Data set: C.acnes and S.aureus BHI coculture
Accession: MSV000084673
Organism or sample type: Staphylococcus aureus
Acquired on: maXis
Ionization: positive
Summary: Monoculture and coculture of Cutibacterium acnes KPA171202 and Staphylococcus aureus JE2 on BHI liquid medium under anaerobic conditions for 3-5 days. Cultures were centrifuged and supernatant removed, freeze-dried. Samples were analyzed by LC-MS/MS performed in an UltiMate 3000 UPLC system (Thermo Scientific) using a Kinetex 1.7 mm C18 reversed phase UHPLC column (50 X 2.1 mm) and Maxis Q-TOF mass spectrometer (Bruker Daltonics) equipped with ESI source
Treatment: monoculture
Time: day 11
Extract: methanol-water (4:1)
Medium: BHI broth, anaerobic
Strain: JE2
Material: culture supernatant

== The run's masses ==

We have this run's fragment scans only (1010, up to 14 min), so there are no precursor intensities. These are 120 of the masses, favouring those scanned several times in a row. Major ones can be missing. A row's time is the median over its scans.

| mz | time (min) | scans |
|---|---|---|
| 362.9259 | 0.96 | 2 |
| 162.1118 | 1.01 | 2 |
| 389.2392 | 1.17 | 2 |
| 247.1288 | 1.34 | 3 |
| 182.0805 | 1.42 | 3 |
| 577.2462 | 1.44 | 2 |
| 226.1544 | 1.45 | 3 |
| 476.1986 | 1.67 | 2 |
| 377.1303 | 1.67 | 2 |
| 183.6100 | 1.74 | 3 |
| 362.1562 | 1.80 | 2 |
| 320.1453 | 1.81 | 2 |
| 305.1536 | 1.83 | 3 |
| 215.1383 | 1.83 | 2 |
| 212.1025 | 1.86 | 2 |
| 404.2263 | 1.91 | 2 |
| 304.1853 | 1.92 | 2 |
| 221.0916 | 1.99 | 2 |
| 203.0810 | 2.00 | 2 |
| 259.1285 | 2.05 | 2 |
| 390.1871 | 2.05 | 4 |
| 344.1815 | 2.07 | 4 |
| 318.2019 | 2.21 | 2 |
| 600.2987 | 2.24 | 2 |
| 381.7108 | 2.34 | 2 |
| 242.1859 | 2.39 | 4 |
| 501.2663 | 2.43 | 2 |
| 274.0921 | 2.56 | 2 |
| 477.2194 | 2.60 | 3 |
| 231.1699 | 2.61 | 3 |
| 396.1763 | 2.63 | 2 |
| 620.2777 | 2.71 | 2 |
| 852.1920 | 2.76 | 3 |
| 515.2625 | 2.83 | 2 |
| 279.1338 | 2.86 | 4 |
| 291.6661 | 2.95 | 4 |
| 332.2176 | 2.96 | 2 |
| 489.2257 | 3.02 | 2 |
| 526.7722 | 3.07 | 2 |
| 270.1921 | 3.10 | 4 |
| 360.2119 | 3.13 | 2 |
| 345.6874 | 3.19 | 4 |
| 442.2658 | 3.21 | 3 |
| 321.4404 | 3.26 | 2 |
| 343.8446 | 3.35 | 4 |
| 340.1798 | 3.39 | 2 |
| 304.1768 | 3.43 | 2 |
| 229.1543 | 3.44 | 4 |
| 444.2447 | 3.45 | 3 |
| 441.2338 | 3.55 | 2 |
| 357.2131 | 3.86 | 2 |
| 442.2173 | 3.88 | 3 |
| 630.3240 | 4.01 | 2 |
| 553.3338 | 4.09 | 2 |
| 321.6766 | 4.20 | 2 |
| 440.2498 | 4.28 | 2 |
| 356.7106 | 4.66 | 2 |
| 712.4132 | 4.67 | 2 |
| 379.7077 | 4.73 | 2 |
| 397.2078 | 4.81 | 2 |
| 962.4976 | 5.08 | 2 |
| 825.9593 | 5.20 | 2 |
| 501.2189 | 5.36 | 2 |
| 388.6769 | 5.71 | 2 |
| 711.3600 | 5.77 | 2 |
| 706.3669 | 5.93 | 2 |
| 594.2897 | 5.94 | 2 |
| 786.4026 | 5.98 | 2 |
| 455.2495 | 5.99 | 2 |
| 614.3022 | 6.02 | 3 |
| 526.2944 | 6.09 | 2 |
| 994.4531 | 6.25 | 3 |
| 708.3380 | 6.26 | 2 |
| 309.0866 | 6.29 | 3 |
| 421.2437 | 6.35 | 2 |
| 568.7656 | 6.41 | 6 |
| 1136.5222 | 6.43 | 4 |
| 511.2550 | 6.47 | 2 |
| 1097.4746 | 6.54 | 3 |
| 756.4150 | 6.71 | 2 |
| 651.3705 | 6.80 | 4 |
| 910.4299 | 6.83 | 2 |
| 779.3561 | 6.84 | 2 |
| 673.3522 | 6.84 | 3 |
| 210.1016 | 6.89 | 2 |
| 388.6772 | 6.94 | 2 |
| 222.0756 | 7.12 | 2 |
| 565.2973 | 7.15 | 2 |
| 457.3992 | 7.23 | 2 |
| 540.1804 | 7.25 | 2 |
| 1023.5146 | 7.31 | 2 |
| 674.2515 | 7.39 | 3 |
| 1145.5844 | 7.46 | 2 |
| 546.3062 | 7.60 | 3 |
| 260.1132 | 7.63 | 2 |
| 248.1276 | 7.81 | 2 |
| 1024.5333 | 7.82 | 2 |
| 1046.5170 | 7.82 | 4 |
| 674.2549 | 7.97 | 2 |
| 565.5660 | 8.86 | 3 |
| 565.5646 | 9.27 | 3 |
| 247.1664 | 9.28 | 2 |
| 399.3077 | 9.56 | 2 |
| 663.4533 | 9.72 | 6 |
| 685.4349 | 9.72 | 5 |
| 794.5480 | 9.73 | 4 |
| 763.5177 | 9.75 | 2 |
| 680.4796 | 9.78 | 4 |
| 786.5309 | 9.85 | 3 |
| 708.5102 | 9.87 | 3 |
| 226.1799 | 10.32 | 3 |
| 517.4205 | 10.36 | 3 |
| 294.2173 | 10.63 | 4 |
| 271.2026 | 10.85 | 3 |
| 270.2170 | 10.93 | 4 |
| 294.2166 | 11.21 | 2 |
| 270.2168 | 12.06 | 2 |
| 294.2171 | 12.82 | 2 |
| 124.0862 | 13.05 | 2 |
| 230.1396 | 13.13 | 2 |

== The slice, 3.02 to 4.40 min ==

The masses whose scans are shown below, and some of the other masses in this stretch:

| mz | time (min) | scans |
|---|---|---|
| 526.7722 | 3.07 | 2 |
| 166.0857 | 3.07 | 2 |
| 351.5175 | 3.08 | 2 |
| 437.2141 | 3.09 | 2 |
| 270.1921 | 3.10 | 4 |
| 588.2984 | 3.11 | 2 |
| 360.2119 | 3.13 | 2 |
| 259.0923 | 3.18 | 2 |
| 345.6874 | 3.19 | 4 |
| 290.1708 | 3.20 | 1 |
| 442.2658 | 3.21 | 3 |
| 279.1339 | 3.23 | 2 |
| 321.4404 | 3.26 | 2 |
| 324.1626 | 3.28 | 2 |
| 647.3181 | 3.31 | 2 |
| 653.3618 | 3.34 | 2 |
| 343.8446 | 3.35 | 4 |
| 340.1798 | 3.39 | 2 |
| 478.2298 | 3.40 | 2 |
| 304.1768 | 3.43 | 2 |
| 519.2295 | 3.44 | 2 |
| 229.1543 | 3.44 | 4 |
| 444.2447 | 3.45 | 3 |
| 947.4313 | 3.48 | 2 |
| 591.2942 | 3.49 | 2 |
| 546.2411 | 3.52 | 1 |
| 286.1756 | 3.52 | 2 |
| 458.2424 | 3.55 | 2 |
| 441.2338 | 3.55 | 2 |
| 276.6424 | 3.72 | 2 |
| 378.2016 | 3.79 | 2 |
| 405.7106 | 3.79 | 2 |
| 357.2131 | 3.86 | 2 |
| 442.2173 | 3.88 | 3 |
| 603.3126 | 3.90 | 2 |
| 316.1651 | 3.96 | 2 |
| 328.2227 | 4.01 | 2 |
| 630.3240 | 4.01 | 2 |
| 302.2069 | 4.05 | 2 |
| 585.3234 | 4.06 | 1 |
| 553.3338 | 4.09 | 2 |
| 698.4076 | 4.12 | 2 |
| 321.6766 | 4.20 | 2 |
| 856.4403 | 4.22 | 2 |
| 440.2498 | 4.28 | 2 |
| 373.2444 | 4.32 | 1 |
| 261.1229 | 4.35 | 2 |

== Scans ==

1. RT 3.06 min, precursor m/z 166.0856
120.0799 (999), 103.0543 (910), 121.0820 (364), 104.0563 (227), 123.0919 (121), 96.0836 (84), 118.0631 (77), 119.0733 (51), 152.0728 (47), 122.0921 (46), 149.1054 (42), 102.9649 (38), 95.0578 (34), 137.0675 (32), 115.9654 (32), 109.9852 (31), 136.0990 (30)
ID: Best structure, with high confidence: Phenylalanine, NC(Cc1ccccc1)C(=O)O (C9H11NO2, [M+H]+). Confidence 0.91. Class: Carboxylic acids and derivatives.
Possible structures for C9H11NO2 [M+H]+ (probability):
  Phenylalanine, NC(Cc1ccccc1)C(=O)O, p=0.91
  none of these, p=0.09
Annotated peaks:
  m/z 103.0543 C8H7+
  m/z 120.0799 C8H10N+ phenylalanine immonium

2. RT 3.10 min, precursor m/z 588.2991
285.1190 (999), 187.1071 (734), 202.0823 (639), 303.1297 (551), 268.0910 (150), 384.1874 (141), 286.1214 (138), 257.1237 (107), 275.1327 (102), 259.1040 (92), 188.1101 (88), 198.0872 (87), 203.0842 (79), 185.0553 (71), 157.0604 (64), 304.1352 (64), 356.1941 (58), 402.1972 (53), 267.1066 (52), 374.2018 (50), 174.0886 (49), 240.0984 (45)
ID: Likely formula C24H41N7O10 ([M+H]+, ion C24H42N7O10+). Confidence 0.96. Class: Carboxylic acids and derivatives.
Annotated peaks:
  m/z 157.0604 C6H9N2O3+
  m/z 187.1071 C8H15N2O3+
  m/z 198.0872 C8H12N3O3+
  m/z 202.0823 C8H8N7+
  m/z 240.0984 C11H10N7+
  m/z 257.1237 C10H17N4O4+
  m/z 268.0910 C11H14N3O5+
  m/z 285.1190 C11H17N4O5+
  m/z 402.1972 C16H28N5O7+

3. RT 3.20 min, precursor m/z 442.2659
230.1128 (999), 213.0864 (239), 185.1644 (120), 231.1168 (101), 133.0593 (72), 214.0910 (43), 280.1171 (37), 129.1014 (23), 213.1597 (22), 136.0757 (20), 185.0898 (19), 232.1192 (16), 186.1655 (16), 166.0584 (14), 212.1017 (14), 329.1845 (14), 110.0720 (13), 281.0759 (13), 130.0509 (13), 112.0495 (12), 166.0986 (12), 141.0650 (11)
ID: Likely formula C20H35N5O6 ([M+H]+, ion C20H36N5O6+). Confidence 0.99.
Possible structures for C20H35N5O6 [M+H]+ (probability):
  CCC(C)C(N)C(=O)NC(C(=O)N1CCCC1C(=O)NC(CC(N)=O)C(=O)O)C(C)C (in silico), p=0.10
  CC(C)CC(N)C(=O)NC(C(=O)N1CCCC1C(=O)NC(CC(N)=O)C(=O)O)C(C)C (in silico), p=0.07
  none of these, p=0.83
Annotated peaks:
  m/z 133.0593 C4H9N2O3+
  m/z 185.1644 C10H21N2O+
  m/z 213.0864 C9H13N2O4+
  m/z 230.1128 C9H16N3O4+

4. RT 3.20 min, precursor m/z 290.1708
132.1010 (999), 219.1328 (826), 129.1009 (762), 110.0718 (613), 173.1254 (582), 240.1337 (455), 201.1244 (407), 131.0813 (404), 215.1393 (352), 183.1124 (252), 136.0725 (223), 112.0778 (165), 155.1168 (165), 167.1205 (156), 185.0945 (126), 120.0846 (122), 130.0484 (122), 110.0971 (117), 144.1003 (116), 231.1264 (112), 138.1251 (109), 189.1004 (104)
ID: Likely formula C12H23N3O5 ([M+H]+, ion C12H24N3O5+). Confidence 0.94.
Annotated peaks:
  m/z 129.1009 C6H13N2O+
  m/z 130.0484 C5H8NO3+
  m/z 131.0813 C5H11N2O2+
  m/z 132.1010 C6H14NO2+
  m/z 144.1003 C7H14NO2+
  m/z 155.1168 C8H15N2O+
  m/z 183.1124 C9H15N2O2+
  m/z 185.0945 C11H11N3+•
  m/z 189.1004 C11H13N2O+
  m/z 201.1244 C12H15N3+•
  m/z 219.1328 C9H19N2O4+
  m/z 240.1337 C11H18N3O3+

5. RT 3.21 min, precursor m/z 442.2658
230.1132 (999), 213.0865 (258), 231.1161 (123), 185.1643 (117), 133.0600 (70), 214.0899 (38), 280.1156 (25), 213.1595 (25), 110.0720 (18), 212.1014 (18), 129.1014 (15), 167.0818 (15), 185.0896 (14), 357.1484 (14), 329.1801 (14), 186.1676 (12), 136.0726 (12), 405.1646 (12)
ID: Likely formula C20H35N5O6 ([M+H]+, ion C20H36N5O6+). Confidence 1.00.
Possible structures for C20H35N5O6 [M+H]+ (probability):
  CCC(C)C(N)C(=O)NC(C(=O)N1CCCC1C(=O)NC(CC(N)=O)C(=O)O)C(C)C (in silico), p=0.10
  CC(C)CC(N)C(=O)NC(C(=O)N1CCCC1C(=O)NC(CC(N)=O)C(=O)O)C(C)C (in silico), p=0.07
  none of these, p=0.83
Annotated peaks:
  m/z 133.0600 C4H9N2O3+
  m/z 185.1643 C10H21N2O+
  m/z 213.0865 C9H13N2O4+
  m/z 230.1132 C9H16N3O4+

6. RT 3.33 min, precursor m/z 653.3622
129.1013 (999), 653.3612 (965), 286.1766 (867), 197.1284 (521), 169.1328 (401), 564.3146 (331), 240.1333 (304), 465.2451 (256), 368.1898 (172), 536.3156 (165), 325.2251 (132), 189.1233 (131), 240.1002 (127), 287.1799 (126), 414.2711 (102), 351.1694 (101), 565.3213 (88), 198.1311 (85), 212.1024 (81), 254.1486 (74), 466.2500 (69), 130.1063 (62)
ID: Likely formula C29H48N8O9 ([M+H]+, ion C29H49N8O9+). Confidence 0.95. Class: Polypeptides.
Possible structures for C29H48N8O9 [M+H]+ (probability):
  CC(NC(=O)C(NC(=O)C1CCCN1C(=O)C(CCCCN)NC(=O)C(CCC(N)=O)NC(=O)C1CCC(=O)N1)C(C)C)C(=O)O (in silico), p=0.14
  none of these, p=0.86
Annotated peaks:
  m/z 129.1013 C6H13N2O+
  m/z 169.1328 C9H17N2O+
  m/z 189.1233 C8H17N2O3+
  m/z 197.1284 C10H17N2O2+
  m/z 212.1024 C9H14N3O3+
  m/z 240.1002 C15H14NO2+
  m/z 240.1333 C11H18N3O3+
  m/z 254.1486 C12H20N3O3+
  m/z 286.1766 C14H20N7+
  m/z 325.2251 C21H29N2O+
  m/z 351.1694 C21H23N2O3+
  m/z 536.3156 C25H42N7O6+
  m/z 653.3612 precursor

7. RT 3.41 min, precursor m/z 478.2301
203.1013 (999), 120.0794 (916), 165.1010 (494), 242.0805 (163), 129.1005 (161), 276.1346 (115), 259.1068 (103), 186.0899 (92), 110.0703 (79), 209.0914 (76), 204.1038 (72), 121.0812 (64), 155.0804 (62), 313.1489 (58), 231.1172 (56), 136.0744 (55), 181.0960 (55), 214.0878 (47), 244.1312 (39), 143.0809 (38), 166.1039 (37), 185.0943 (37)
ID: Likely formula C22H31N5O7 ([M+H]+, ion C22H32N5O7+). Confidence 0.92.
Possible structures for C22H31N5O7 [M+H]+ (probability):
  NC(=O)CCC(NC(=O)C(N)Cc1ccccc1)C(=O)N1CCCC1C(=O)NC(CO)C(=O)O (in silico), p=0.22
  none of these, p=0.78
Annotated peaks:
  m/z 110.0703 C5H8N3+
  m/z 120.0794 C8H10N+
  m/z 136.0744 C8H10NO+
  m/z 155.0804 C7H11N2O2+
  m/z 165.1010 C9H13N2O+
  m/z 181.0960 C9H13N2O2+
  m/z 186.0899 C12H12NO+
  m/z 203.1013 C8H15N2O4+
  m/z 209.0914 C10H13N2O3+
  m/z 242.0805 C14H12NO3+
  m/z 259.1068 C14H15N2O3+
  m/z 276.1346 C16H20O4+•
  m/z 313.1489 C13H21N4O5+

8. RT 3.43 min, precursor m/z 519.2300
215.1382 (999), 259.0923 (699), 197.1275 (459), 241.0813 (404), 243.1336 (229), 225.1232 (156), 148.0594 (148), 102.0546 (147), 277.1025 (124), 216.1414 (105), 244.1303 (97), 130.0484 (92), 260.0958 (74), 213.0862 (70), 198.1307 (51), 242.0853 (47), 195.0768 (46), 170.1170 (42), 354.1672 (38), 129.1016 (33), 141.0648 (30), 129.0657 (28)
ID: Likely formula C21H34N4O11 ([M+H]+, ion C21H35N4O11+). Confidence 0.98. Class: Polypeptides.
Possible structures for C21H34N4O11 [M+H]+ (probability):
  CC(C)CC(NC(=O)C(N)CCC(=O)O)C(=O)NC(CCC(=O)O)C(=O)NC(CCC(=O)O)C(=O)O (in silico), p=0.10
  CCC(C)C(NC(=O)C(N)CCC(=O)O)C(=O)NC(CCC(=O)O)C(=O)NC(CCC(=O)O)C(=O)O (in silico), p=0.03
  none of these, p=0.87
Annotated peaks:
  m/z 102.0546 C4H8NO2+
  m/z 148.0594 C5H10NO4+
  m/z 170.1170 C9H16NO2+
  m/z 197.1275 C10H17N2O2+
  m/z 213.0862 C9H13N2O4+
  m/z 215.1382 C10H19N2O3+
  m/z 225.1232 C11H17N2O3+
  m/z 241.0813 C10H13N2O5+
  m/z 243.1336 C11H19N2O4+
  m/z 259.0923 C10H15N2O6+
  m/z 277.1025 C10H17N2O7+

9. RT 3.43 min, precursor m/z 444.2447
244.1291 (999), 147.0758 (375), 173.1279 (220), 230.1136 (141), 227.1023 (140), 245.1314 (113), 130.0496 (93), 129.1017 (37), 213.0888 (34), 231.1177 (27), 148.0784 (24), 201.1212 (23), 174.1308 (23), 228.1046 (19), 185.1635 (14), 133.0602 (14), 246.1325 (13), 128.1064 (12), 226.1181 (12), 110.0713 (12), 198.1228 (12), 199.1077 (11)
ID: Likely formula C19H33N5O7 ([M+H]+, ion C19H34N5O7+). Confidence 1.00.
Possible structures for C19H33N5O7 [M+H]+ (probability):
  CCC(C)C(NC(=O)C(N)CO)C(=O)N1CCCC1C(=O)NC(CCC(N)=O)C(=O)O (in silico), p=0.13
  CC(C)CC(NC(=O)C(N)CO)C(=O)N1CCCC1C(=O)NC(CCC(N)=O)C(=O)O (in silico), p=0.06
  none of these, p=0.81
Annotated peaks:
  m/z 130.0496 C5H8NO3+
  m/z 147.0758 C5H11N2O3+
  m/z 173.1279 C8H17N2O2+
  m/z 227.1023 C10H15N2O4+

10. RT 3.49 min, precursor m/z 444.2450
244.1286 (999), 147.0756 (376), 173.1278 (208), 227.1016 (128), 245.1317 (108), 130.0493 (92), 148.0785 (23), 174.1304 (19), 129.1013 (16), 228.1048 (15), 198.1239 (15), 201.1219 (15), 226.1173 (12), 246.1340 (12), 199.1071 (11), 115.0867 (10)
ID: Likely formula C19H33N5O7 ([M+H]+, ion C19H34N5O7+). Confidence 1.00.
Possible structures for C19H33N5O7 [M+H]+ (probability):
  CCC(C)C(NC(=O)C(N)CO)C(=O)N1CCCC1C(=O)NC(CCC(N)=O)C(=O)O (in silico), p=0.13
  CC(C)CC(NC(=O)C(N)CO)C(=O)N1CCCC1C(=O)NC(CCC(N)=O)C(=O)O (in silico), p=0.06
  none of these, p=0.81
Annotated peaks:
  m/z 130.0493 C5H8NO3+
  m/z 147.0756 C5H11N2O3+
  m/z 173.1278 C8H17N2O2+
  m/z 227.1016 C10H15N2O4+
  m/z 244.1286 C10H18N3O4+

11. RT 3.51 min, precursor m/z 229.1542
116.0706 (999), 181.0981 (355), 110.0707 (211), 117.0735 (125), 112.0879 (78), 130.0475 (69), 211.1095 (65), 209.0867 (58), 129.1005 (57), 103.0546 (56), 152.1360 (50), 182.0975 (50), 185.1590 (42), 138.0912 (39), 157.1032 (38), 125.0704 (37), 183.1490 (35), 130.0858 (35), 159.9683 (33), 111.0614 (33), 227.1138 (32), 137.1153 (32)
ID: Likely formula C11H20N2O3 ([M+H]+, ion C11H21N2O3+). Confidence 0.92. Class: Carboxylic acids and derivatives.
Annotated peaks:
  m/z 103.0546 C8H7+
  m/z 116.0706 C5H10NO2+

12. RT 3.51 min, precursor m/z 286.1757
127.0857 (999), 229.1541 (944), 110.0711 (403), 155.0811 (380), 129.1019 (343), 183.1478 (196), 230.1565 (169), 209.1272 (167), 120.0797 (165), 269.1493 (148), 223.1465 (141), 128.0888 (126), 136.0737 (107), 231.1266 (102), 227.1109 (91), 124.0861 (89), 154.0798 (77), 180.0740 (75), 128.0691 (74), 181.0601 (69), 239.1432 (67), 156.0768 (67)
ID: Likely formula C13H23N3O4 ([M+H]+, ion C13H24N3O4+). Confidence 0.97.
Possible structures for C13H23N3O4 [M+H]+ (probability):
  Gly-Pro-Ile, CCC(C)C(NC(=O)C1CCCN1C(=O)CN)C(=O)O, p=0.14
  Gly-Pro-Leu, CC(C)CC(NC(=O)C1CCCN1C(=O)CN)C(=O)O, p=0.08
  none of these, p=0.78
Annotated peaks:
  m/z 110.0711 C5H8N3+
  m/z 120.0797 C8H10N+
  m/z 124.0861 C6H10N3+
  m/z 127.0857 C6H11N2O+
  m/z 128.0691 C6H10NO2+
  m/z 129.1019 C6H13N2O+
  m/z 155.0811 C7H11N2O2+
  m/z 156.0768 C6H10N3O2+
  m/z 183.1478 C10H19N2O+
  m/z 209.1272 C11H17N2O2+
  m/z 229.1541 C11H21N2O3+
  m/z 269.1493 C13H21N2O4+

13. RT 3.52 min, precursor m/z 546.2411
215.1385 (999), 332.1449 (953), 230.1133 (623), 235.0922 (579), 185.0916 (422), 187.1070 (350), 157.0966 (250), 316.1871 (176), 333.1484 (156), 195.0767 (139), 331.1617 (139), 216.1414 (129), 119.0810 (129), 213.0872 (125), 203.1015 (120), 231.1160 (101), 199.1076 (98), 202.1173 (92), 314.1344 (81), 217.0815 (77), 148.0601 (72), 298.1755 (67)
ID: Likely formula C22H35N5O11 ([M+H]+, ion C22H36N5O11+). Confidence 0.96. Class: Polypeptides.
Possible structures for C22H35N5O11 [M+H]+ (probability):
  CC(C)C(NC(=O)C(N)CC(=O)O)C(=O)N1CCCC1C(=O)NC(CO)C(=O)NC(CCC(=O)O)C(=O)O (in silico), p=0.10
  CC(C)C(N)C(=O)NC(CC(=O)O)C(=O)N1CCCC1C(=O)NC(CO)C(=O)NC(CCC(=O)O)C(=O)O (in silico), p=0.03
  none of these, p=0.87
Annotated peaks:
  m/z 119.0810 C4H11N2O2+
  m/z 157.0966 C7H13N2O2+
  m/z 185.0916 C8H13N2O3+
  m/z 187.1070 C8H15N2O3+
  m/z 199.1076 C9H15N2O3+
  m/z 202.1173 C8H16N3O3+
  m/z 203.1015 C8H15N2O4+
  m/z 215.1385 C10H19N2O3+
  m/z 217.0815 C8H13N2O5+
  m/z 230.1133 C9H16N3O4+
  m/z 235.0922 C8H15N2O6+
  m/z 298.1755 C14H24N3O4+

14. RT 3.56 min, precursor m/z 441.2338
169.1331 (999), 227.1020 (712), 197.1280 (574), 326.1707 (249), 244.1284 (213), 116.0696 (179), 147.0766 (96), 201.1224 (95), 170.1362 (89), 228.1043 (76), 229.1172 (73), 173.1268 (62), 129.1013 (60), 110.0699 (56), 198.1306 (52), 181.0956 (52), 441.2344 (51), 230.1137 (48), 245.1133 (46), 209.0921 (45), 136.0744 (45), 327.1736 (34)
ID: Likely formula C20H32N4O7 ([M+H]+, ion C20H33N4O7+). Confidence 0.99.
Possible structures for C20H32N4O7 [M+H]+ (probability):
  CC(C)C(NC(=O)C1CCCN1)C(=O)NC(CCC(=O)O)C(=O)N1CCCC1C(=O)O (in silico), p=0.14
  none of these, p=0.86
Annotated peaks:
  m/z 110.0699 C5H8N3+
  m/z 116.0696 C5H10NO2+
  m/z 129.1013 C6H13N2O+
  m/z 136.0744 C8H10NO+
  m/z 147.0766 C5H11N2O3+
  m/z 169.1331 C9H17N2O+
  m/z 173.1268 C8H17N2O2+
  m/z 181.0956 C9H13N2O2+
  m/z 197.1280 C10H17N2O2+
  m/z 201.1224 C9H17N2O3+
  m/z 209.0921 C10H13N2O3+
  m/z 227.1020 C10H15N2O4+
  m/z 229.1172 C10H17N2O4+
  m/z 244.1284 C10H18N3O4+
  m/z 441.2344 precursor

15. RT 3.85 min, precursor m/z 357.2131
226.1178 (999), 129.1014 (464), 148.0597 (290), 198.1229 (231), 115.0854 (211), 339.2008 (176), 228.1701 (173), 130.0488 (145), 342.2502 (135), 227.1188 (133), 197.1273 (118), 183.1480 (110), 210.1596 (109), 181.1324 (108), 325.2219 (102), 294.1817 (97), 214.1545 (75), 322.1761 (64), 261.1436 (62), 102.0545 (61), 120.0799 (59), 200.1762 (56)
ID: Likely formula C16H28N4O5 ([M+H]+, ion C16H29N4O5+). Confidence 0.92.
Possible structures for C16H28N4O5 [M+H]+ (probability):
  Pro-Gln-Ile, CCC(C)C(NC(=O)C(CCC(N)=O)NC(=O)C1CCCN1)C(=O)O, p=0.17
  none of these, p=0.83
Annotated peaks:
  m/z 102.0545 C4H8NO2+
  m/z 115.0854 C5H11N2O+
  m/z 120.0799 C8H10N+
  m/z 129.1014 C6H13N2O+
  m/z 130.0488 C5H8NO3+
  m/z 148.0597 C5H10NO4+
  m/z 181.1324 C10H17N2O+
  m/z 183.1480 C10H19N2O+
  m/z 197.1273 C10H17N2O2+
  m/z 198.1229 C9H16N3O2+
  m/z 210.1596 C11H20N3O+
  m/z 214.1545 C10H20N3O2+
  m/z 226.1178 C10H16N3O3+
  m/z 228.1701 C11H22N3O2+
  m/z 261.1436 C11H21N2O5+
  m/z 322.1761 C16H24N3O4+
  m/z 339.2008 C16H27N4O4+

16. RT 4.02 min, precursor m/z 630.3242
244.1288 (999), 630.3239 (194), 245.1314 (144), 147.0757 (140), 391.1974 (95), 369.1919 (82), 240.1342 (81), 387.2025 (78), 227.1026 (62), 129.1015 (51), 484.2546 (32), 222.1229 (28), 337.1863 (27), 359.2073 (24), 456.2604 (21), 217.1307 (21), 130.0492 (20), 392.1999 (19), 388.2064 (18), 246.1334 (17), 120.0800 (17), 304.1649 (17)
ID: Likely formula C30H43N7O8 ([M+H]+, ion C30H44N7O8+). Confidence 0.94. Class: Polypeptides.
Possible structures for C30H43N7O8 [M+H]+ (probability):
  NCCCCC(NC(=O)C1CCC(=O)N1)C(=O)NC(Cc1ccccc1)C(=O)N1CCCC1C(=O)NC(CCC(N)=O)C(=O)O (in silico), p=0.23
  none of these, p=0.77
Annotated peaks:
  m/z 129.1015 C6H13N2O+
  m/z 147.0757 C5H11N2O3+
  m/z 630.3239 precursor

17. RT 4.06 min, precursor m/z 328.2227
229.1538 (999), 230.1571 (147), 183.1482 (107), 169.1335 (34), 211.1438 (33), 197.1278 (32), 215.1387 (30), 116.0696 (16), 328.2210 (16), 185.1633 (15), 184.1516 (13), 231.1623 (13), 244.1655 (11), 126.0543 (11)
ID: Likely formula C16H29N3O4 ([M+H]+, ion C16H30N3O4+). Confidence 1.00. Class: Carboxylic acids and derivatives.
Possible structures for C16H29N3O4 [M+H]+ (probability):
  Diprotin B, CC(C)CC(NC(=O)C1CCCN1C(=O)C(N)C(C)C)C(=O)O, p=0.50
  CCC(C)C(NC(=O)C1CCCN1C(=O)C(N)C(C)C)C(=O)O, p=0.31
  none of these, p=0.19
Annotated peaks:
  m/z 183.1482 C10H19N2O+
  m/z 229.1538 C11H21N2O3+
  m/z 328.2210 precursor

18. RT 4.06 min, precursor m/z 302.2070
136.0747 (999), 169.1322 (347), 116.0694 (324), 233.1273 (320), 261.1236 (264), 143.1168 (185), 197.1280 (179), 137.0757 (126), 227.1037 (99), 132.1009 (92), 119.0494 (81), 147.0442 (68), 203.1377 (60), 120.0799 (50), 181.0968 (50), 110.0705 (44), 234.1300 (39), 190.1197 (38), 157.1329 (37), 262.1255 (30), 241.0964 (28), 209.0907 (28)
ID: Likely formula C14H27N3O4 ([M+H]+, ion C14H28N3O4+). Confidence 0.94.
Annotated peaks:
  m/z 110.0705 C5H8N3+
  m/z 116.0694 C5H10NO2+
  m/z 119.0494 C8H7O+
  m/z 120.0799 C8H10N+
  m/z 132.1009 C6H14NO2+
  m/z 136.0747 C8H10NO+
  m/z 143.1168 C7H15N2O+
  m/z 147.0442 C9H7O2+
  m/z 169.1322 C9H17N2O+
  m/z 197.1280 C10H17N2O2+
  m/z 203.1377 C9H19N2O3+

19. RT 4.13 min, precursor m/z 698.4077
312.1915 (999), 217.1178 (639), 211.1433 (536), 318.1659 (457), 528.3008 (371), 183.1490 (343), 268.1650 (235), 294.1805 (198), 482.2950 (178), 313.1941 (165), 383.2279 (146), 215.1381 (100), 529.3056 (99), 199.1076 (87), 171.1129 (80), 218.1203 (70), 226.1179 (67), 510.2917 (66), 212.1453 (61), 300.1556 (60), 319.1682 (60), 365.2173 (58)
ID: Likely formula C32H55N7O10 ([M+H]+, ion C32H56N7O10+). Confidence 0.99. Class: Polypeptides.
Annotated peaks:
  m/z 171.1129 C8H15N2O2+
  m/z 183.1490 C10H19N2O+
  m/z 199.1076 C9H15N2O3+
  m/z 211.1433 C11H19N2O2+
  m/z 215.1381 C10H19N2O3+
  m/z 226.1179 C10H16N3O3+
  m/z 268.1650 C13H22N3O3+
  m/z 294.1805 C15H24N3O3+
  m/z 300.1556 C14H18N7O+
  m/z 365.2173 C18H29N4O4+
  m/z 383.2279 C18H31N4O5+
  m/z 528.3008 C24H42N5O8+

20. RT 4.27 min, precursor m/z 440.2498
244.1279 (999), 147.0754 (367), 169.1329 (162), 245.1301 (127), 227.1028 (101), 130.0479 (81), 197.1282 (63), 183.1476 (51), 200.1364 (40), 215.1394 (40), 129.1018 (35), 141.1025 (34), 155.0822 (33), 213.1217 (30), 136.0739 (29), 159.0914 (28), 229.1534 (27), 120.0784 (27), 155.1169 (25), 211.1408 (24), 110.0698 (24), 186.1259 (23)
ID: Likely formula C20H33N5O6 ([M+H]+, ion C20H34N5O6+). Confidence 0.96.
Possible structures for C20H33N5O6 [M+H]+ (probability):
  CC(C)C(NC(=O)C1CCCN1)C(=O)N1CCCC1C(=O)NC(CCC(N)=O)C(=O)O (in silico), p=0.16
  none of these, p=0.84
Annotated peaks:
  m/z 147.0754 C5H11N2O3+
  m/z 169.1329 C9H17N2O+
  m/z 183.1476 C10H19N2O+
  m/z 197.1282 C10H17N2O2+
  m/z 244.1279 C10H18N3O4+

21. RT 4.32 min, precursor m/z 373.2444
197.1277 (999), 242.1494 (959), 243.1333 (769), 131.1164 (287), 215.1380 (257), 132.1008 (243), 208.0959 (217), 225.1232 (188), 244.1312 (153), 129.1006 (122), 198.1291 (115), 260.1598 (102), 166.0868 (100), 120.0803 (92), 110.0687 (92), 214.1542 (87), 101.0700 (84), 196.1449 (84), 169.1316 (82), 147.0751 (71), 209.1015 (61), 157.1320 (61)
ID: Likely formula C17H32N4O5 ([M+H]+, ion C17H33N4O5+). Confidence 0.98.
Annotated peaks:
  m/z 101.0700 C4H9N2O+
  m/z 120.0803 C8H10N+
  m/z 131.1164 C6H15N2O+
  m/z 132.1008 C6H14NO2+
  m/z 147.0751 C5H11N2O3+
  m/z 157.1320 C8H17N2O+
  m/z 197.1277 C10H17N2O2+
  m/z 214.1542 C10H20N3O2+
  m/z 215.1380 C10H19N2O3+
  m/z 225.1232 C11H17N2O3+
  m/z 242.1494 C11H20N3O3+
  m/z 243.1333 C11H19N2O4+
  m/z 244.1312 C15H18NO2+
  m/z 260.1598 C11H22N3O4+

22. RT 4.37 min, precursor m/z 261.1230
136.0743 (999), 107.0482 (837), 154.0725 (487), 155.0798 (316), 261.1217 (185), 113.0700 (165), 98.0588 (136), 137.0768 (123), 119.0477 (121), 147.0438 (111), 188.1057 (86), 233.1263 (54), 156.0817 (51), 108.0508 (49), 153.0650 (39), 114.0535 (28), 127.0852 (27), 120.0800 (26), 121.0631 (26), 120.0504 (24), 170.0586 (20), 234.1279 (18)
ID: The ion is C14H17N2O3+. Confidence 1.00. Class: Carboxylic acids and derivatives. May be an in-source fragment.
Annotated peaks:
  m/z 98.0588 C5H8NO+
  m/z 107.0482 C7H7O+
  m/z 113.0700 C5H9N2O+
  m/z 119.0477 C8H7O+
  m/z 136.0743 C8H10NO+
  m/z 147.0438 C9H7O2+
  m/z 154.0725 C7H10N2O2+•
  m/z 155.0798 C7H11N2O2+
  m/z 188.1057 C12H14NO+
  m/z 261.1217 precursor

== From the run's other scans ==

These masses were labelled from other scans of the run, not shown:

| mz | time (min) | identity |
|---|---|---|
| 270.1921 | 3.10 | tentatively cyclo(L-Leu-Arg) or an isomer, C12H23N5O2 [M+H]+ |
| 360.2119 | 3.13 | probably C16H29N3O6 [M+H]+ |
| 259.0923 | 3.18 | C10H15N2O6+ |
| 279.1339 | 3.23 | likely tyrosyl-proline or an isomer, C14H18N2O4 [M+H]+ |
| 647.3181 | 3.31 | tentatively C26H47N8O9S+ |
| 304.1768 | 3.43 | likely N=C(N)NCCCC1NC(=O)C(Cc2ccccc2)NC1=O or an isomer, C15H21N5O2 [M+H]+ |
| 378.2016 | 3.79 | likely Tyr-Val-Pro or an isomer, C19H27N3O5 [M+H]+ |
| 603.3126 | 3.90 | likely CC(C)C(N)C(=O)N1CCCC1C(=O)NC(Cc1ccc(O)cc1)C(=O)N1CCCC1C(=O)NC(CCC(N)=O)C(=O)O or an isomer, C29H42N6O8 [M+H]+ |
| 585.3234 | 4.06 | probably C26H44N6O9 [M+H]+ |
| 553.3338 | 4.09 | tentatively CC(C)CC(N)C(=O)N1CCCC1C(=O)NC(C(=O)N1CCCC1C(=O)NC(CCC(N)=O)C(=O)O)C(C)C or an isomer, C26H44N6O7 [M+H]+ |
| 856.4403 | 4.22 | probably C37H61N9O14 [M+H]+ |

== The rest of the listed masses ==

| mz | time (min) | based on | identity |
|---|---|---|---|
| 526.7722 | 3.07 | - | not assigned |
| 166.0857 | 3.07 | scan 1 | Phenylalanine, C9H11NO2 [M+H]+ |
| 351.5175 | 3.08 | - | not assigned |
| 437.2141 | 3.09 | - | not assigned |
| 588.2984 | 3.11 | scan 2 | probably C24H41N7O10 [M+H]+ |
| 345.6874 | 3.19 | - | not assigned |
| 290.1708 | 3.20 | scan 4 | probably C12H23N3O5 [M+H]+ |
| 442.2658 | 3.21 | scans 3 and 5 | probably C20H35N5O6 [M+H]+ |
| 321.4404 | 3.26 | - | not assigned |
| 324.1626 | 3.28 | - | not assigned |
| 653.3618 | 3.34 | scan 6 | probably C29H48N8O9 [M+H]+ |
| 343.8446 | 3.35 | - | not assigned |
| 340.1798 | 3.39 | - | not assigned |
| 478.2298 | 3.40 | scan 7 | probably C22H31N5O7 [M+H]+ |
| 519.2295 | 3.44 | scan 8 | probably C21H34N4O11 [M+H]+ |
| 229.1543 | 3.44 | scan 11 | probably C11H20N2O3 [M+H]+ |
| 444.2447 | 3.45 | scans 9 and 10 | probably C19H33N5O7 [M+H]+ |
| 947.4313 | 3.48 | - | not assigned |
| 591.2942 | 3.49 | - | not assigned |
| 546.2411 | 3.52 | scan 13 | probably C22H35N5O11 [M+H]+ |
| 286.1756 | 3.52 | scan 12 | probably C13H23N3O4 [M+H]+ |
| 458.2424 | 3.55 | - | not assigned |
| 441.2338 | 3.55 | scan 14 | probably C20H32N4O7 [M+H]+ |
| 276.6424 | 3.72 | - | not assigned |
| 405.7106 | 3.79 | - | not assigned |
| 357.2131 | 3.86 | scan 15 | probably C16H28N4O5 [M+H]+ |
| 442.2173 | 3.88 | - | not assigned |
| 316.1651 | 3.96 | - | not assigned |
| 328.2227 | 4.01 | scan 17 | probably C16H29N3O4 [M+H]+ |
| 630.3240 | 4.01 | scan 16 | probably C30H43N7O8 [M+H]+ |
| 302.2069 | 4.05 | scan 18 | probably C14H27N3O4 [M+H]+ |
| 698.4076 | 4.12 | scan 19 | probably C32H55N7O10 [M+H]+ |
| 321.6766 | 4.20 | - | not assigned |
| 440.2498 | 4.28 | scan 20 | probably C20H33N5O6 [M+H]+ |
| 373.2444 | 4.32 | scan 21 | probably C17H32N4O5 [M+H]+ |
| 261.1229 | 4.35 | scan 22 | C14H17N2O3+ |